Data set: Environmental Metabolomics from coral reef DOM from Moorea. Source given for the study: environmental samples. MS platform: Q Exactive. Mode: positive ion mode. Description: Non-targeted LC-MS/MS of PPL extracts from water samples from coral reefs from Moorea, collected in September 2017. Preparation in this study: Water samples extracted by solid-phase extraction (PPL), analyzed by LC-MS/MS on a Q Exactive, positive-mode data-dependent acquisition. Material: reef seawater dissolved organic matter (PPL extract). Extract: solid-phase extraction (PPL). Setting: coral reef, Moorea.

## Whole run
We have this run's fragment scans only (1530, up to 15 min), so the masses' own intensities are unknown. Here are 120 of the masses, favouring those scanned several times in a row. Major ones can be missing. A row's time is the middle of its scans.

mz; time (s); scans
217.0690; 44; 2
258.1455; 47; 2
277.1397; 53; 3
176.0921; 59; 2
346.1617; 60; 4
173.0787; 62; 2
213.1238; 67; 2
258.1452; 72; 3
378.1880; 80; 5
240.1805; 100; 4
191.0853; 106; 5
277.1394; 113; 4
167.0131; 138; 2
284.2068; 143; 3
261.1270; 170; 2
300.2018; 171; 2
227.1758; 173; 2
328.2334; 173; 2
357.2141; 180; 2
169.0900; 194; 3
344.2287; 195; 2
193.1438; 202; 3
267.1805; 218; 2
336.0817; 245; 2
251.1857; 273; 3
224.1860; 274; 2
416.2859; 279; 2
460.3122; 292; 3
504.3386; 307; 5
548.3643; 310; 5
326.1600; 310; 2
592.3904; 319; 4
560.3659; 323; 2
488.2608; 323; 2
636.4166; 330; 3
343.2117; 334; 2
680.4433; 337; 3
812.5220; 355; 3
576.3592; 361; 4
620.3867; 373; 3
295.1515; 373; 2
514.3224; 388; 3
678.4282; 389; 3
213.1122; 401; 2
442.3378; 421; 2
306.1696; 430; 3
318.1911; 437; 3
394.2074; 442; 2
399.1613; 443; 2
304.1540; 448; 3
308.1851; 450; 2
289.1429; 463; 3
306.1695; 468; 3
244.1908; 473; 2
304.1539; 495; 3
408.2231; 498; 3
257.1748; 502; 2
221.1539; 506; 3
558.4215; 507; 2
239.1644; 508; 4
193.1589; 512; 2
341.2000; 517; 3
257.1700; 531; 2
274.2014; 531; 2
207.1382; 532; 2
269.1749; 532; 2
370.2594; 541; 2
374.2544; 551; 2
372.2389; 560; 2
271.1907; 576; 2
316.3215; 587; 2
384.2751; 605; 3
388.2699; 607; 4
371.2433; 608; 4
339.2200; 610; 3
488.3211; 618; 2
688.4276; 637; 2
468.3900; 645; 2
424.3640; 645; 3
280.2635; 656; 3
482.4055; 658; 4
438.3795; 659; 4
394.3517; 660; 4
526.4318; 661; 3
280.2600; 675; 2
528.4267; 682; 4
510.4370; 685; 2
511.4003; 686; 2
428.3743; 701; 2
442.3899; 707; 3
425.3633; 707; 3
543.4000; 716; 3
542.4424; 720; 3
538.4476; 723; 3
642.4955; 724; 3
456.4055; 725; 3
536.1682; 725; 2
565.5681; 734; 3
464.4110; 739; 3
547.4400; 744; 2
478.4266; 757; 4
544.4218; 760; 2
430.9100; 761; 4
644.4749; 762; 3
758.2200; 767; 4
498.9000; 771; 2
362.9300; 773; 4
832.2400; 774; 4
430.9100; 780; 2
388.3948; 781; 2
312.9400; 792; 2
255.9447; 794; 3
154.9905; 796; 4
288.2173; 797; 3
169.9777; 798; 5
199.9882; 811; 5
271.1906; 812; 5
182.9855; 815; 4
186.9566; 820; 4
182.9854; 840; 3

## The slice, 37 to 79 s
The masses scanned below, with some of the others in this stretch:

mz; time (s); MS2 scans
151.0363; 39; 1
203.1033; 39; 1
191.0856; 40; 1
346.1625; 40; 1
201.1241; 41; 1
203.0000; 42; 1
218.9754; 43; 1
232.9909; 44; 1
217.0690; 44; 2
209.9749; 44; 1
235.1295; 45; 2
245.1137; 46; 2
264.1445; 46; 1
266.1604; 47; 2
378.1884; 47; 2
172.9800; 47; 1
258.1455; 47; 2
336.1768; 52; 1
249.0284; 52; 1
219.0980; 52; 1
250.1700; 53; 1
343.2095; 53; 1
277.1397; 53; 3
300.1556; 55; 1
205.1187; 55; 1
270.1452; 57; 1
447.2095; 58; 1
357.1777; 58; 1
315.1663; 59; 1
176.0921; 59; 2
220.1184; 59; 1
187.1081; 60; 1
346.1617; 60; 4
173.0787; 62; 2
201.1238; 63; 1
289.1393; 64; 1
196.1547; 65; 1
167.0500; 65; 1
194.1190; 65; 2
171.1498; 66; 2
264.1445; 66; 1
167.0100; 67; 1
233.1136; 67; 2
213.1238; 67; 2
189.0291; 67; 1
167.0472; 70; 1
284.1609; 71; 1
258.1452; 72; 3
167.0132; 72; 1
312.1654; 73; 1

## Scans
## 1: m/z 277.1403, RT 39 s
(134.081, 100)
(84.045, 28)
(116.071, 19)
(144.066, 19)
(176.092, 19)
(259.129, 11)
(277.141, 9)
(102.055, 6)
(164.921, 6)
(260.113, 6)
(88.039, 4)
Assigned product ions: 134.081 C5H12NO3+, 116.071 C5H10NO2+, 84.045 C4H6NO+. The ion is C11H21N2O6+. Class: Carboxylic acids and derivatives.

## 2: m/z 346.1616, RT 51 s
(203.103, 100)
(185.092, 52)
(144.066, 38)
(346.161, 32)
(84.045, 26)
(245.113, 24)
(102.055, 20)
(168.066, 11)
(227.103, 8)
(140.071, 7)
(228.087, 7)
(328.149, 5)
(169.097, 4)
Fragment formulas: 203.103 C8H15N2O4+, 185.092 C8H13N2O3+. The ion is C14H24N3O7+. Class: Carboxylic acids and derivatives.
Possible structures for C14H23N3O7 [M+H]+ (probability):
COC(=O)C(N)CCC(=O)NC(CCN1CCC1C(=O)O)C(=O)O (in silico) 0.11
none of these 0.89

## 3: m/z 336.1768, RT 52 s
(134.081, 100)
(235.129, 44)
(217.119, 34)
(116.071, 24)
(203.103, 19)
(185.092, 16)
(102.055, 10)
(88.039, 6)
Likely formula C13H25N3O7 ([M+H]+, ion C13H26N3O7+).
Possible structures for C13H25N3O7 [M+H]+ (probability):
CC(N)C(=O)OCCOC(=O)C(N)C(C)OC(=O)C(N)C(C)O 0.21
COC(=O)C(NC(=O)C(NC(=O)C(N)C(C)O)C(C)O)C(C)O (in silico) 0.10
none of these 0.69

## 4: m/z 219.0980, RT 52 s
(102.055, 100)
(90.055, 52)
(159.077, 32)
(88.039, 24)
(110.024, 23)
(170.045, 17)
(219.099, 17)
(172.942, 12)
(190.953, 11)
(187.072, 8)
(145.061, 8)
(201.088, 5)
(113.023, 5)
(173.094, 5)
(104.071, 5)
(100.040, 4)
Likely formula C8H14N2O5 ([M+H]+, ion C8H15N2O5+). Class: Carboxylic acids and derivatives.

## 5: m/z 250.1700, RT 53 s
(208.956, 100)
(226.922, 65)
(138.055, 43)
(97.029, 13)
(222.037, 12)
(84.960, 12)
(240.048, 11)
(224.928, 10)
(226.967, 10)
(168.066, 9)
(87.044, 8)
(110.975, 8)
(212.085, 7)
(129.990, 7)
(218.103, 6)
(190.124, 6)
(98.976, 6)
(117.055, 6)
No confident match or formula.

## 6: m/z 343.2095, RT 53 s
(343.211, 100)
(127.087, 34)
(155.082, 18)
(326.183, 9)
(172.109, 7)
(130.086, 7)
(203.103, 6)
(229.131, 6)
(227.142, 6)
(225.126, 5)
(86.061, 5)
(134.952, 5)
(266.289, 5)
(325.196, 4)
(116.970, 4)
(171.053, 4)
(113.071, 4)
Mass differences fit NH3 to 326.183. Tentative composition C14H27N6O4+.
Possible structures for C14H26N6O4 [M+H]+ (probability):
COC(=O)C(CCCN=C(N)N)NC(=O)C1CCCN1C(=O)CN (in silico) 0.11
none of these 0.89

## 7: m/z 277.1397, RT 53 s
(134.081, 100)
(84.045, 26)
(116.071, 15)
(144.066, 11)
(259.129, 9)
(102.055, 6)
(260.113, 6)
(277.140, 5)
Likely formula C11H20N2O6 ([M+H]+, ion C11H21N2O6+). Class: Carboxylic acids and derivatives.

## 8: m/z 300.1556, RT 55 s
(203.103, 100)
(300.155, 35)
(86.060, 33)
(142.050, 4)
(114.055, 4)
Fragments: 203.103 C8H15N2O4+, 142.050 C6H8NO3+, 86.060 C4H8NO+. Likely formula C13H21N3O5 ([M+H]+, ion C13H22N3O5+). Class: Carboxylic acids and derivatives.
Possible structures for C13H21N3O5 [M+H]+ (probability):
CC(NC(=O)C1CC(O)CN1C(=O)C1CCCN1)C(=O)O (in silico) 0.21
none of these 0.79

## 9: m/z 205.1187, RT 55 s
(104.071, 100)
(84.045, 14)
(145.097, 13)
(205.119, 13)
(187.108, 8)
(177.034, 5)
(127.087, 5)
Likely formula C8H16N2O4 ([M+H]+, ion C8H17N2O4+). Class: Carboxylic acids and derivatives.
Possible structures for C8H16N2O4 [M+H]+ (probability):
COC(=O)C(C)NC(=O)C(N)C(C)O (in silico) 0.17
none of these 0.83

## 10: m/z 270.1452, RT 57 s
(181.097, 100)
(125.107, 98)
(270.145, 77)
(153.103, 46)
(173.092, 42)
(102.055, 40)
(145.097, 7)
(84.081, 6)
Fragment formulas: 181.097 C9H13N2O2+, 173.092 C7H13N2O3+, 153.103 C8H13N2O+, 125.107 C7H13N2+. Likely formula C12H19N3O4 ([M+H]+, ion C12H20N3O4+). Class: Carboxylic acids and derivatives.

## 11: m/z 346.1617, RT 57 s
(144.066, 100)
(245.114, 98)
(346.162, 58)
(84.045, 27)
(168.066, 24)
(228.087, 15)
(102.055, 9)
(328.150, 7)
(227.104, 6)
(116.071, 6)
Peaks explained: 245.114 C10H17N2O5+, 228.087 C10H14NO5+, 168.066 C8H10NO3+, 144.066 C6H10NO3+, 102.055 C4H8NO2+, 84.045 C4H6NO+. Tentative composition C14H24N3O7+.

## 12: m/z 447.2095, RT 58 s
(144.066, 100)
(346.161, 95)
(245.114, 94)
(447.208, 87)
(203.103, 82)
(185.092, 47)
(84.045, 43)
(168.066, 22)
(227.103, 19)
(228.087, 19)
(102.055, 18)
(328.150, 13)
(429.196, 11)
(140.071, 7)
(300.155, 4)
Tentative composition C18H31N4O9+.

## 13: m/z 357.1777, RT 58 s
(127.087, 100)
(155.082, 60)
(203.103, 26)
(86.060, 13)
Peaks explained: 203.103 C8H15N2O4+, 155.082 C7H11N2O2+, 127.087 C6H11N2O+, 86.060 C4H8NO+. Likely formula C15H24N4O6 ([M+H]+, ion C15H25N4O6+).

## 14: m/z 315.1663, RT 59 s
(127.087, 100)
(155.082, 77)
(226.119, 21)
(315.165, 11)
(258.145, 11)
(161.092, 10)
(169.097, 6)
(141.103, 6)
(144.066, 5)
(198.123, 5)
The ion is C13H23N4O5+. Class: Polypeptides.

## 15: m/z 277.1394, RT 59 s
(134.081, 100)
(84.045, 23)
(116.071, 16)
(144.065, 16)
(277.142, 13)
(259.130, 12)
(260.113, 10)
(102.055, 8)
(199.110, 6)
Likely formula C11H20N2O6 ([M+H]+, ion C11H21N2O6+). Class: Carboxylic acids and derivatives.

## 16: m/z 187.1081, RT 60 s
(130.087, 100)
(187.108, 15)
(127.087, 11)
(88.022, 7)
Likely formula C8H14N2O3 ([M+H]+, ion C8H15N2O3+). Class: Carboxylic acids and derivatives.
Possible structures for C8H14N2O3 [M+H]+ (probability):
methyl 1-(2-aminoacetyl)pyrrolidine-2-carboxylate, COC(=O)C1CCCN1C(=O)CN (in silico) 0.12
none of these 0.88

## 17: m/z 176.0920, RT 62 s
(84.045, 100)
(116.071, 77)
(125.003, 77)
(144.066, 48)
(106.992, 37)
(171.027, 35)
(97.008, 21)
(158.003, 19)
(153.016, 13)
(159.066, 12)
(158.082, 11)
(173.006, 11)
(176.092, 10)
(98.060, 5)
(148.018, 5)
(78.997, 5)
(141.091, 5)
Fragments: 159.066 C7H11O4+, 144.066 C6H10NO3+, 116.071 C5H10NO2+, 84.045 C4H6NO+. Likely formula C7H13NO4 ([M+H]+, ion C7H14NO4+). Class: Carboxylic acids and derivatives.
Possible structures for C7H13NO4 [M+H]+ (probability):
dimethyl 2-aminopentanedioate, COC(=O)CCC(N)C(=O)OC 0.43
Poly(gamma-ethyl L-glutamate), CCOC(=O)CCC(N)C(=O)O 0.04
none of these 0.53

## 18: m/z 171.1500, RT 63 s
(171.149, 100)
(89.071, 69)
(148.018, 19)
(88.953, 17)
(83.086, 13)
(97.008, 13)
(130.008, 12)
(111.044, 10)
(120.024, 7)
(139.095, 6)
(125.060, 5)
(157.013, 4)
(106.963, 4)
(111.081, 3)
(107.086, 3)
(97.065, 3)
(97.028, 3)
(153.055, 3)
Likely formula C9H18N2O ([M+H]+, ion C9H19N2O+).

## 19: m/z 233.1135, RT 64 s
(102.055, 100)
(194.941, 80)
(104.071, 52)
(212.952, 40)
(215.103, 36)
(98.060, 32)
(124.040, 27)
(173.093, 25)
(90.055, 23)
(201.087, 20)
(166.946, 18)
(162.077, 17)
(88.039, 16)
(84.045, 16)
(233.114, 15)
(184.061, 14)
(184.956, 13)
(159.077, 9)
Assigned product ions: 215.103 C9H15N2O4+, 104.071 C4H10NO2+, 102.055 C4H8NO2+. Likely formula C9H16N2O5 ([M+H]+, ion C9H17N2O5+). Class: Carboxylic acids and derivatives.

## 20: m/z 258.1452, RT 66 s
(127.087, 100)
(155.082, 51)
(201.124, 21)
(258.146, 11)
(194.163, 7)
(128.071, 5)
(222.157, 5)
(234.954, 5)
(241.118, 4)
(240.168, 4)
Likely formula C11H19N3O4 ([M+H]+, ion C11H20N3O4+). Class: Polypeptides.
Possible structures for C11H19N3O4 [M+H]+ (probability):
COC(=O)C(C)NC(=O)C1CCCN1C(=O)CN (in silico) 0.21
none of these 0.79

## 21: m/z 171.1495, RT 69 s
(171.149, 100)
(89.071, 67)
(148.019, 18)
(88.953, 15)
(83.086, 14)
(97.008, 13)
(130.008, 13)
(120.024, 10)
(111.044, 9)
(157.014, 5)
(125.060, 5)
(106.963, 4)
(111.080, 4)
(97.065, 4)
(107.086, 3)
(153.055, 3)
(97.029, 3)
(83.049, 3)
Likely formula C9H18N2O ([M+H]+, ion C9H19N2O+).

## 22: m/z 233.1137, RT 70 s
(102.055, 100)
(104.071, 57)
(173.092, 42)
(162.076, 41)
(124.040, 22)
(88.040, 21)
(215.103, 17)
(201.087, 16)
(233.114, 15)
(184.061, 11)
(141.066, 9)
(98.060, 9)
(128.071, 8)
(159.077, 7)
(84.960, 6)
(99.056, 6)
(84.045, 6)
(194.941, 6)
Likely formula C9H16N2O5 ([M+H]+, ion C9H17N2O5+). Class: Carboxylic acids and derivatives.

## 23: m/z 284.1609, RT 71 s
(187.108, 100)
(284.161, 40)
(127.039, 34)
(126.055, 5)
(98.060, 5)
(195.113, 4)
Fragments: 187.108 C8H15N2O3+, 127.039 C6H7O3+, 126.055 C6H8NO2+, 98.060 C5H8NO+. Likely formula C13H21N3O4 ([M+H]+, ion C13H22N3O4+).
Possible structures for C13H21N3O4 [M+H]+ (probability):
Pro-Pro-Ala, CC(NC(=O)C1CCCN1C(=O)C1CCCN1)C(=O)O 0.48
none of these 0.52

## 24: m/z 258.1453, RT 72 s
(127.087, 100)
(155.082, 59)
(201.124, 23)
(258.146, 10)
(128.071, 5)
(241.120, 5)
Fragment formulas: 155.082 C7H11N2O2+, 127.087 C6H11N2O+. Likely formula C11H19N3O4 ([M+H]+, ion C11H20N3O4+). Class: Polypeptides.
Possible structures for C11H19N3O4 [M+H]+ (probability):
COC(=O)C(C)NC(=O)C1CCCN1C(=O)CN (in silico) 0.21
none of these 0.79

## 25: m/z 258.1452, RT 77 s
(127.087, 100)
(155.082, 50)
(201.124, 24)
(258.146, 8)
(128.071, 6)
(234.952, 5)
Likely formula C11H19N3O4 ([M+H]+, ion C11H20N3O4+). Class: Polypeptides.
Possible structures for C11H19N3O4 [M+H]+ (probability):
COC(=O)C(C)NC(=O)C1CCCN1C(=O)CN (in silico) 0.21
none of these 0.79

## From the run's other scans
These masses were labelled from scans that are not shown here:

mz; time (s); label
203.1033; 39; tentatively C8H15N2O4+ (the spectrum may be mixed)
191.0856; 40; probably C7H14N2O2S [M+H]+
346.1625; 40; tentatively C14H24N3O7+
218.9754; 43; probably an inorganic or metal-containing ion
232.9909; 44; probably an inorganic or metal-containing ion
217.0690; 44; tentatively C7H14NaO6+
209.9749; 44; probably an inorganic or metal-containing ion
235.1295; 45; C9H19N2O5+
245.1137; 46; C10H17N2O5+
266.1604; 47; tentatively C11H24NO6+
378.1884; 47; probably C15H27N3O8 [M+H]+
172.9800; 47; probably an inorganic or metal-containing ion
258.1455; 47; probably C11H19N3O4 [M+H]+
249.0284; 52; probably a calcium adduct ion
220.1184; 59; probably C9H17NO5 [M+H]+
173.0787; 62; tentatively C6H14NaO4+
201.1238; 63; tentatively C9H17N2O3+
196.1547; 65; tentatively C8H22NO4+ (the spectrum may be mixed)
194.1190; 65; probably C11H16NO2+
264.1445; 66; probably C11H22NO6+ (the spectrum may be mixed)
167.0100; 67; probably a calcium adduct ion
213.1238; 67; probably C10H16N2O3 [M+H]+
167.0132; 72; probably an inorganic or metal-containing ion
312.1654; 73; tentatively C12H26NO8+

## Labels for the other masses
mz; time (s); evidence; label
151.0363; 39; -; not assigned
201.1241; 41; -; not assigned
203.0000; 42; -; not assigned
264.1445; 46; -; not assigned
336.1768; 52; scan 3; probably C13H25N3O7 [M+H]+
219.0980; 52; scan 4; probably C8H14N2O5 [M+H]+
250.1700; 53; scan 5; not assigned
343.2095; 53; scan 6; tentatively C14H27N6O4+
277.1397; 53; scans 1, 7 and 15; probably C11H20N2O6 [M+H]+
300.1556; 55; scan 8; probably C13H21N3O5 [M+H]+
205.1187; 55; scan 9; probably C8H16N2O4 [M+H]+
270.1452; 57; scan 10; probably C12H19N3O4 [M+H]+
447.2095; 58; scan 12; tentatively C18H31N4O9+
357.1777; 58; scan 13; probably C15H24N4O6 [M+H]+
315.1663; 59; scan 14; C13H23N4O5+
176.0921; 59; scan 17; probably C7H13NO4 [M+H]+
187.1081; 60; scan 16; probably C8H14N2O3 [M+H]+
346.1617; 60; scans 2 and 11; C14H24N3O7+
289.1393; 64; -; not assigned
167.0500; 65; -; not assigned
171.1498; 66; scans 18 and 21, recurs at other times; probably C9H18N2O [M+H]+ (perhaps background, or a peak's tail)
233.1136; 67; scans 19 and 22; probably C9H16N2O5 [M+H]+
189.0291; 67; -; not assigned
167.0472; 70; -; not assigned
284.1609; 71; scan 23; probably C13H21N3O4 [M+H]+
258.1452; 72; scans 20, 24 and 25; probably C11H19N3O4 [M+H]+